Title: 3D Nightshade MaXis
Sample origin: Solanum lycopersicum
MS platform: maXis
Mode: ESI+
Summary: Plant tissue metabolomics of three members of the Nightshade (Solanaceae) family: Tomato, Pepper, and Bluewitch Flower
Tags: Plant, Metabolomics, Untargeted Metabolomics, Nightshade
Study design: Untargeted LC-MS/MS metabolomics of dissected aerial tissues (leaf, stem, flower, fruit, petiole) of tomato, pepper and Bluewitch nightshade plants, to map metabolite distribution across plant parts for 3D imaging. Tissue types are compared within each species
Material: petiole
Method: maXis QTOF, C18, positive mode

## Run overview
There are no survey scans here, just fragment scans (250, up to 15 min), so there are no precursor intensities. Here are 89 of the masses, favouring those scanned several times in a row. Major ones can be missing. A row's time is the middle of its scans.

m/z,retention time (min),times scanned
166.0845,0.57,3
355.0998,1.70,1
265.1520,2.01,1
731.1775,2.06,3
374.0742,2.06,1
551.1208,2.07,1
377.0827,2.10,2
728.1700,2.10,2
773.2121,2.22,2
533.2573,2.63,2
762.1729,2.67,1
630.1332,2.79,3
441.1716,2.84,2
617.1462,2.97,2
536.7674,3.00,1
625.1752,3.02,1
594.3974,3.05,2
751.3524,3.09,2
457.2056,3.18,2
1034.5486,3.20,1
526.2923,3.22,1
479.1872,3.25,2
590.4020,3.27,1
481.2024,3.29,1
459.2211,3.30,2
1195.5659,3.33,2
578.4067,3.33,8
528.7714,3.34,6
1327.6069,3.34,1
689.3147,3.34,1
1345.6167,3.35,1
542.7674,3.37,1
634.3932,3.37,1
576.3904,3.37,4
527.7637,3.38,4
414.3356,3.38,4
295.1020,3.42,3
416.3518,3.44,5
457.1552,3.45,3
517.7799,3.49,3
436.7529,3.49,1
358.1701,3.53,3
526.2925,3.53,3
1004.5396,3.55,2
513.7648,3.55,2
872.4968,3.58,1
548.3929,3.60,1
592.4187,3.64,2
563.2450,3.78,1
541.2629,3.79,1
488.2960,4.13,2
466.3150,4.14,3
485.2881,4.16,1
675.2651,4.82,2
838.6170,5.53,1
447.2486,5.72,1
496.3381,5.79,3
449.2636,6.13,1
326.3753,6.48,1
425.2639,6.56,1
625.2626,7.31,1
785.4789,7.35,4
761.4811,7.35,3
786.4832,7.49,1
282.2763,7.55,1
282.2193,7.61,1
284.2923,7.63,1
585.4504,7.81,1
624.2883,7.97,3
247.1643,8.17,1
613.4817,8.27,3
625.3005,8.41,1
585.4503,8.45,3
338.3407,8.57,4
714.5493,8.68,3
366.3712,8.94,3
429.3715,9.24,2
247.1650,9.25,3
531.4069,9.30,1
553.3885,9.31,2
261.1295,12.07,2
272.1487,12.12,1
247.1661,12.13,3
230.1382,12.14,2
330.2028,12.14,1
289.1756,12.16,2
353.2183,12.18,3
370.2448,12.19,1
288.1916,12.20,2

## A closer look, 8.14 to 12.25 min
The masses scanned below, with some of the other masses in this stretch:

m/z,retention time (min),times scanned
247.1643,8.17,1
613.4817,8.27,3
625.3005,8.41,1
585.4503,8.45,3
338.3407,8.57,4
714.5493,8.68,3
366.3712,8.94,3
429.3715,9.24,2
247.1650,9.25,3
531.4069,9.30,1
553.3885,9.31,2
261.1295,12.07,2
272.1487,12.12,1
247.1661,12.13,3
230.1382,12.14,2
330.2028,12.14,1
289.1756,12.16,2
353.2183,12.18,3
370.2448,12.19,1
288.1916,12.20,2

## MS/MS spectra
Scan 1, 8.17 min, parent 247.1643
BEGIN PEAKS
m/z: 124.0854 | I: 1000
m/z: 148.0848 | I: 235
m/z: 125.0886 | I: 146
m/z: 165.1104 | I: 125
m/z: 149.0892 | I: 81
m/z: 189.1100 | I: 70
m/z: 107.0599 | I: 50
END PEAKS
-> Best ion formula, uncertain: C12H19N6+. Estimated probability 0.74.
Peaks:
189.1100 C10H13N4+ (loss of C2H6N2)
165.1104 C8H13N4+ (loss of C4H6N2)
148.0848 C8H10N3+ (loss of C4H9N3)
124.0854 C6H10N3+ (loss of C6H9N3)
107.0599 C6H7N2+ (loss of C6H12N4)

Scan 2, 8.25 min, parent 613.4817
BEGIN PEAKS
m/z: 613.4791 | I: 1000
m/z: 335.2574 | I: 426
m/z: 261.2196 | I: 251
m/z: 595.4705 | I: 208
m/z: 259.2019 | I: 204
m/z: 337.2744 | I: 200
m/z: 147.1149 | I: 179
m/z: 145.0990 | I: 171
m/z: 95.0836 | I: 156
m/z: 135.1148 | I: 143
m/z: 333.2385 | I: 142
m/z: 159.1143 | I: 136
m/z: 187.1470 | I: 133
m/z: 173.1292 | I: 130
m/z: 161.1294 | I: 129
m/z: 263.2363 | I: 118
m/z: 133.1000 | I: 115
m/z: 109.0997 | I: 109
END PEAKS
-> Composition C39H65O5+; not identified further. Estimated probability 1.00. Likely class: Glycerolipids.
Peaks:
613.4791 C39H65O5+ precursor
595.4705 C39H63O4+ (loss of H2O)
333.2385 C21H33O3+
263.2363 C18H31O+
261.2196 C18H29O+
259.2019 C18H27O+
187.1470 C14H19+
161.1294 C12H17+
159.1143 C12H15+
147.1149 C11H15+
145.0990 C11H13+
135.1148 C10H15+
133.1000 C10H13+
109.0997 C8H13+
95.0836 C7H11+

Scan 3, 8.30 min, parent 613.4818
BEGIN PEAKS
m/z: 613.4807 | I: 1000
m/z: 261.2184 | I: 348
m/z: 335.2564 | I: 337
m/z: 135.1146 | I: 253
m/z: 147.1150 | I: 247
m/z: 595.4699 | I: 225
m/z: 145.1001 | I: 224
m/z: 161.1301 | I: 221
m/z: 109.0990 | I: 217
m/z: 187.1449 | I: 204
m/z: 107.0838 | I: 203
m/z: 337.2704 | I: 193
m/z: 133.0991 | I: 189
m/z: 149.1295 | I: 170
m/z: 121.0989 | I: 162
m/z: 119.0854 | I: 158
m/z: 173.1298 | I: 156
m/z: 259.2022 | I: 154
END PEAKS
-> C39H65O5+; most likely C39H64O5 as [M+H]+. No structure assigned. Estimated probability 0.92. Likely class: Glycerolipids.
Peaks:
613.4807 C39H65O5+ precursor
595.4699 C39H63O4+ (loss of H2O)
337.2704 C21H37O3+
335.2564 C21H35O3+
261.2184 C18H29O+
259.2022 C18H27O+
187.1449 C14H19+
173.1298 C13H17+
161.1301 C12H17+
147.1150 C11H15+
145.1001 C11H13+
135.1146 C10H15+
133.0991 C10H13+
121.0989 C9H13+
119.0854 C9H11+
109.0990 C8H13+
107.0838 C8H11+

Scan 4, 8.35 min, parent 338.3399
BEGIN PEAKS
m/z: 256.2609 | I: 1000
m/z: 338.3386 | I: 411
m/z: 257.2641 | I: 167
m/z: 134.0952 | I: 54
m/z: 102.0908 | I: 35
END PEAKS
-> Likely N-cyclohexylhexadecanamide, CCCCCCCCCCCCCCCC(=O)NC1CCCCC1 or a close isomer (C22H43NO, [M+H]+). Estimated probability 0.75. Likely class: Fatty Acyls.
Peaks:
338.3386 C22H44NO+ precursor
256.2609 C16H34NO+ (loss of C6H10)

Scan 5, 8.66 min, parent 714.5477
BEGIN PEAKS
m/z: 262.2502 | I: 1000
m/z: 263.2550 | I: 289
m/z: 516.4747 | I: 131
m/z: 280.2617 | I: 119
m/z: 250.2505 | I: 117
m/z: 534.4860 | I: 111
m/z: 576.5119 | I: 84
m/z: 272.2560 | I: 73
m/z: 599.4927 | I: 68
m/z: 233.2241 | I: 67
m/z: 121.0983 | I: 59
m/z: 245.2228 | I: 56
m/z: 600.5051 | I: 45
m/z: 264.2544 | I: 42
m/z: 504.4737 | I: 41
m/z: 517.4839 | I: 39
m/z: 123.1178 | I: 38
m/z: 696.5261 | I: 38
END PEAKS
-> Tentatively the lipid HexCer 34:2;O3 (C40H75NO9, [M+H]+). Estimated probability 0.52.
Peaks:
599.4927 C39H67O4+
576.5119 C33H70NO6+ (loss of C7H6O3)
534.4860 C34H64NO3+ (loss of C6H12O6)
516.4747 C34H62NO2+ (loss of C6H14O7)
504.4737 C33H62NO2+
280.2617 C18H34NO+
272.2560 C16H34NO2+
262.2502 C18H32N+
250.2505 C17H32N+
245.2228 C18H29+
233.2241 C17H29+

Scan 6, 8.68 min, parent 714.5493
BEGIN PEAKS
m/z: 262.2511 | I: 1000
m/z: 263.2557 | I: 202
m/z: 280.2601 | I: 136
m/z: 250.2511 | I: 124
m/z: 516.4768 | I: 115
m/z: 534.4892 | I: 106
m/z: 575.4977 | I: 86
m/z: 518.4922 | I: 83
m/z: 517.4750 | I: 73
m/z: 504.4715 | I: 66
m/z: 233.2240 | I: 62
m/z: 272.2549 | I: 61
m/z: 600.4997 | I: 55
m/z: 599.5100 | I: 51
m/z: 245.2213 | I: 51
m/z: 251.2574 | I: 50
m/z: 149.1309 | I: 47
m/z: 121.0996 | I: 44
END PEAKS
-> Tentatively the lipid HexCer 34:2;O3 (C40H75NO9, [M+H]+). Estimated probability 0.52.
Peaks:
575.4977 C37H67O4+ (loss of C3H9NO5)
504.4715 C33H62NO2+
280.2601 C18H34NO+
272.2549 C16H34NO2+
262.2511 C18H32N+
250.2511 C17H32N+
233.2240 C17H29+
149.1309 C11H17+
121.0996 C9H13+

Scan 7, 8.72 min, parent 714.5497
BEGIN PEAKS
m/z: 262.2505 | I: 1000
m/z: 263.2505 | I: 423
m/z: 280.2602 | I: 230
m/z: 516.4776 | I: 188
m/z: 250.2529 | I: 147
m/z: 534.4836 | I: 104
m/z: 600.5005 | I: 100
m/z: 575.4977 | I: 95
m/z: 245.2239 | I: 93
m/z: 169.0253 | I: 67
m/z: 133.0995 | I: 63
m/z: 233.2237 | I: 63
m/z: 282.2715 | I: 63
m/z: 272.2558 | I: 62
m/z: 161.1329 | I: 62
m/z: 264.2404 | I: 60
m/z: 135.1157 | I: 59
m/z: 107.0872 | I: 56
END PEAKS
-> Tentatively the lipid HexCer 34:2;O3 (C40H75NO9, [M+H]+). Estimated probability 0.50.
Peaks:
575.4977 C37H67O4+ (loss of C3H9NO5)
534.4836 C34H64NO3+ (loss of C6H12O6)
280.2602 C18H34NO+
272.2558 C16H34NO2+
262.2505 C18H32N+
245.2239 C18H29+
233.2237 C17H29+
135.1157 C10H15+
133.0995 C10H13+

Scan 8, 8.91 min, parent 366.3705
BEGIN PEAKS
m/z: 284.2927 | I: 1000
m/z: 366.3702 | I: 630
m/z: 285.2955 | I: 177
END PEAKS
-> Tentatively N-cyclohexyloctadecanamide, CCCCCCCCCCCCCCCCCC(=O)NC1CCCCC1 or a related isomer (C24H47NO, [M+H]+). Estimated probability 0.66.
Peaks:
366.3702 C24H48NO+ precursor
284.2927 C18H38NO+ (loss of C6H10)

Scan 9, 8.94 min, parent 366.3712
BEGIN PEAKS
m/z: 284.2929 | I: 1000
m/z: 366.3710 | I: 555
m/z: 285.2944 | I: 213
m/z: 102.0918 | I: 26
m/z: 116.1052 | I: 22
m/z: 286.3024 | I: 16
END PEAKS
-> Tentatively N-cyclohexyloctadecanamide, CCCCCCCCCCCCCCCCCC(=O)NC1CCCCC1 or a related isomer (C24H47NO, [M+H]+). Estimated probability 0.66.
Peaks:
366.3710 C24H48NO+ precursor
284.2929 C18H38NO+ (loss of C6H10)

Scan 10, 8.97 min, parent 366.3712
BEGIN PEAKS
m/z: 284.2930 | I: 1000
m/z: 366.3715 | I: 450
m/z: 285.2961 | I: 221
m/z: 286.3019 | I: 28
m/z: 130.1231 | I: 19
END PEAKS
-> Tentatively N-cyclohexyloctadecanamide, CCCCCCCCCCCCCCCCCC(=O)NC1CCCCC1 or a related isomer (C24H47NO, [M+H]+). Estimated probability 0.66.
Peaks:
366.3715 C24H48NO+ precursor
284.2930 C18H38NO+ (loss of C6H10)

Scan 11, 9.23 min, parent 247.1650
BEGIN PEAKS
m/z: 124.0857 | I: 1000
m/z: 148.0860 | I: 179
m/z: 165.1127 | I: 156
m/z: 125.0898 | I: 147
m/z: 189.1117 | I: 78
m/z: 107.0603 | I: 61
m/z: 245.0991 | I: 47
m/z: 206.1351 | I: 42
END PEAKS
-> Best ion formula, uncertain: C12H19N6+. Estimated probability 0.74.
Peaks:
189.1117 C10H13N4+ (loss of C2H6N2)
165.1127 C8H13N4+ (loss of C4H6N2)
148.0860 C8H10N3+ (loss of C4H9N3)
124.0857 C6H10N3+ (loss of C6H9N3)
107.0603 C6H7N2+ (loss of C6H12N4)

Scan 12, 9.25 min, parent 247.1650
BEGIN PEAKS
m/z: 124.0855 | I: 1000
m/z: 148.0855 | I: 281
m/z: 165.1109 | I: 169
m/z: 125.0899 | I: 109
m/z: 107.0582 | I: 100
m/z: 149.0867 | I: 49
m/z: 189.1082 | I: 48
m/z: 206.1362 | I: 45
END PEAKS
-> Best ion formula, uncertain: C12H19N6+. Estimated probability 0.74.
Peaks:
206.1362 C10H16N5+ (loss of C2H3N)
165.1109 C8H13N4+ (loss of C4H6N2)
148.0855 C8H10N3+ (loss of C4H9N3)
124.0855 C6H10N3+ (loss of C6H9N3)
107.0582 C6H7N2+ (loss of C6H12N4)

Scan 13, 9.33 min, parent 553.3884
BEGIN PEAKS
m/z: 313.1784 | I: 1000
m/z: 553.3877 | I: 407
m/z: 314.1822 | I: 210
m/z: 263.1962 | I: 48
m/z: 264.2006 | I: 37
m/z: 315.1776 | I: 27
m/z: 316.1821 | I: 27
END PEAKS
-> C30H58NaO5S+; most likely C30H58O5S as [M+Na]+. No structure assigned. Estimated probability 0.71.
Candidates for C30H58O5S [M+Na]+, with the chance of each:
Didodecyl 3,3'-sulphinylbispropionate, CCCCCCCCCCCCOC(=O)CC[S+]([O-])CCC(=O)OCCCCCCCCCCCC: 0.37
something else: 0.63

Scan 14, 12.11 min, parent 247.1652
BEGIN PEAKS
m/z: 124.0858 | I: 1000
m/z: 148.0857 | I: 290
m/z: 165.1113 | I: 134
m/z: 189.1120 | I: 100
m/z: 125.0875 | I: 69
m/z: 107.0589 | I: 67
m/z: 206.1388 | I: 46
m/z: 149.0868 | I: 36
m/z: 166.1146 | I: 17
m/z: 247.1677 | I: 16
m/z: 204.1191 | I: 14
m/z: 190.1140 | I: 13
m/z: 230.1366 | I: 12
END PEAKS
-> Best ion formula, uncertain: C12H19N6+. Estimated probability 0.74.
Peaks:
206.1388 C10H16N5+ (loss of C2H3N)
189.1120 C10H13N4+ (loss of C2H6N2)
165.1113 C8H13N4+ (loss of C4H6N2)
148.0857 C8H10N3+ (loss of C4H9N3)
124.0858 C6H10N3+ (loss of C6H9N3)
107.0589 C6H7N2+ (loss of C6H12N4)

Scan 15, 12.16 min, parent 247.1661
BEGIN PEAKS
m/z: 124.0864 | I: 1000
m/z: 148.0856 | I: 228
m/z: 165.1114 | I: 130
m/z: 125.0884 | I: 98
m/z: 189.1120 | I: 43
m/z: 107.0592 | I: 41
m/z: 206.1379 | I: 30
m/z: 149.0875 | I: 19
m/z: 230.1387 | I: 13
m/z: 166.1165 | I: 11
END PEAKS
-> Best ion formula, uncertain: C12H19N6+. Estimated probability 0.74.
Peaks:
189.1120 C10H13N4+ (loss of C2H6N2)
165.1114 C8H13N4+ (loss of C4H6N2)
148.0856 C8H10N3+ (loss of C4H9N3)
124.0864 C6H10N3+ (loss of C6H9N3)
107.0592 C6H7N2+ (loss of C6H12N4)

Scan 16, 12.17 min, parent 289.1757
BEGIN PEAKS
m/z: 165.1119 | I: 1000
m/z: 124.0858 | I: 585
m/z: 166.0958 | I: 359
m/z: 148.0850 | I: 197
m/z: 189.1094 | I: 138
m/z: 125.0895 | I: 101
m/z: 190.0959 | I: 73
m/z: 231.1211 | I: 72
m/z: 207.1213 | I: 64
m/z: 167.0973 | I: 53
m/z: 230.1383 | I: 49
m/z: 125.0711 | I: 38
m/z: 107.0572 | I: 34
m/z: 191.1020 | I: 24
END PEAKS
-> Candidate ion formulas, none certain: C13H25N2O5+, score 0.37.

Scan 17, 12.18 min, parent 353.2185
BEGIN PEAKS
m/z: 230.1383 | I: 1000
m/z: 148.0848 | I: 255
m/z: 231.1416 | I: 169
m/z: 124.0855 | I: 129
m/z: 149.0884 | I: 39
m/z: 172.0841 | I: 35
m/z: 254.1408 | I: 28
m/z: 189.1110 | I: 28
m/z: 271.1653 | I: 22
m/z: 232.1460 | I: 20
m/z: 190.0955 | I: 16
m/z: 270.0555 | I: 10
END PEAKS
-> Likely magnesium adduct ion: MgC13H35N3O4S+. A better scan would help confirm this. Estimated probability 0.67.

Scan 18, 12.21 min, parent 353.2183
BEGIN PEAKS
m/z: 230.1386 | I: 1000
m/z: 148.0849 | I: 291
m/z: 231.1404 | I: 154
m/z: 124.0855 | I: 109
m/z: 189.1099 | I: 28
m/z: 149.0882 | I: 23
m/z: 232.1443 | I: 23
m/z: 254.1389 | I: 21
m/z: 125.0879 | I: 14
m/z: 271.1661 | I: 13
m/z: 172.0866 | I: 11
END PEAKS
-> Likely magnesium adduct ion: MgC13H35N3O4S+. A better scan would help confirm this. Estimated probability 0.67.

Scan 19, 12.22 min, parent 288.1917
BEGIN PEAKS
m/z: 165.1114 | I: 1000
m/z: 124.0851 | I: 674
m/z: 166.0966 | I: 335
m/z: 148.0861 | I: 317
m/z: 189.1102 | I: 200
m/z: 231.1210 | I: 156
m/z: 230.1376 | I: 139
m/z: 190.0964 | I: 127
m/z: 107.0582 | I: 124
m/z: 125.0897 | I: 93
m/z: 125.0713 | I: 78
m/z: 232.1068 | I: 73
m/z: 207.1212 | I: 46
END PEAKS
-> Best ion formula, uncertain: C14H22N7+. Another ion of the same compound would help confirm this. Estimated probability 0.54.
Peaks:
230.1376 C12H16N5+ (loss of C2H6N2)
189.1102 C10H13N4+ (loss of C4H9N3)
165.1114 C8H13N4+ (loss of C6H9N3)
148.0861 C8H10N3+ (loss of C6H12N4)
124.0851 C6H10N3+ (loss of C8H12N4)
107.0582 C6H7N2+ (loss of C8H15N5)

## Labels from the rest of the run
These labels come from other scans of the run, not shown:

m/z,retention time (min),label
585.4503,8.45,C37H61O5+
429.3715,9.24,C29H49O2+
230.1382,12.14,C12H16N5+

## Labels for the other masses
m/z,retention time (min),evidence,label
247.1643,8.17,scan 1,tentatively C12H19N6+
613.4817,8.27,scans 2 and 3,probably C39H64O5 [M+H]+
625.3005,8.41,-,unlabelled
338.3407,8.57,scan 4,"likely N-cyclohexylhexadecanamide or an isomer, C22H43NO [M+H]+, usually a lab contaminant"
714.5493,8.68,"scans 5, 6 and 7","tentatively HexCer 34:2;O3, C40H75NO9 [M+H]+"
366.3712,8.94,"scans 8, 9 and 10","tentatively N-cyclohexyloctadecanamide or an isomer, C24H47NO [M+H]+, usually a lab contaminant"
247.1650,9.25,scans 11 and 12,tentatively C12H19N6+
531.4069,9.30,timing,probably [M+H]+ of the molecule that gives 553.3885 (C30H58O5S)
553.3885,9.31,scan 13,probably C30H58O5S [M+Na]+
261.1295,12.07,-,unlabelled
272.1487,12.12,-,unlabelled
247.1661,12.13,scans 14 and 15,tentatively C12H19N6+
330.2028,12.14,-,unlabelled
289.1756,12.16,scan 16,unlabelled
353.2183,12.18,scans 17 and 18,probably a magnesium adduct ion
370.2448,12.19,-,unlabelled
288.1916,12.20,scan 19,tentatively C14H22N7+

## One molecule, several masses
- At 9.31 min, 2 masses probably come from one molecule, C30H58O5S: 553.3885 [M+Na]+ and 531.4069 [M+H]+.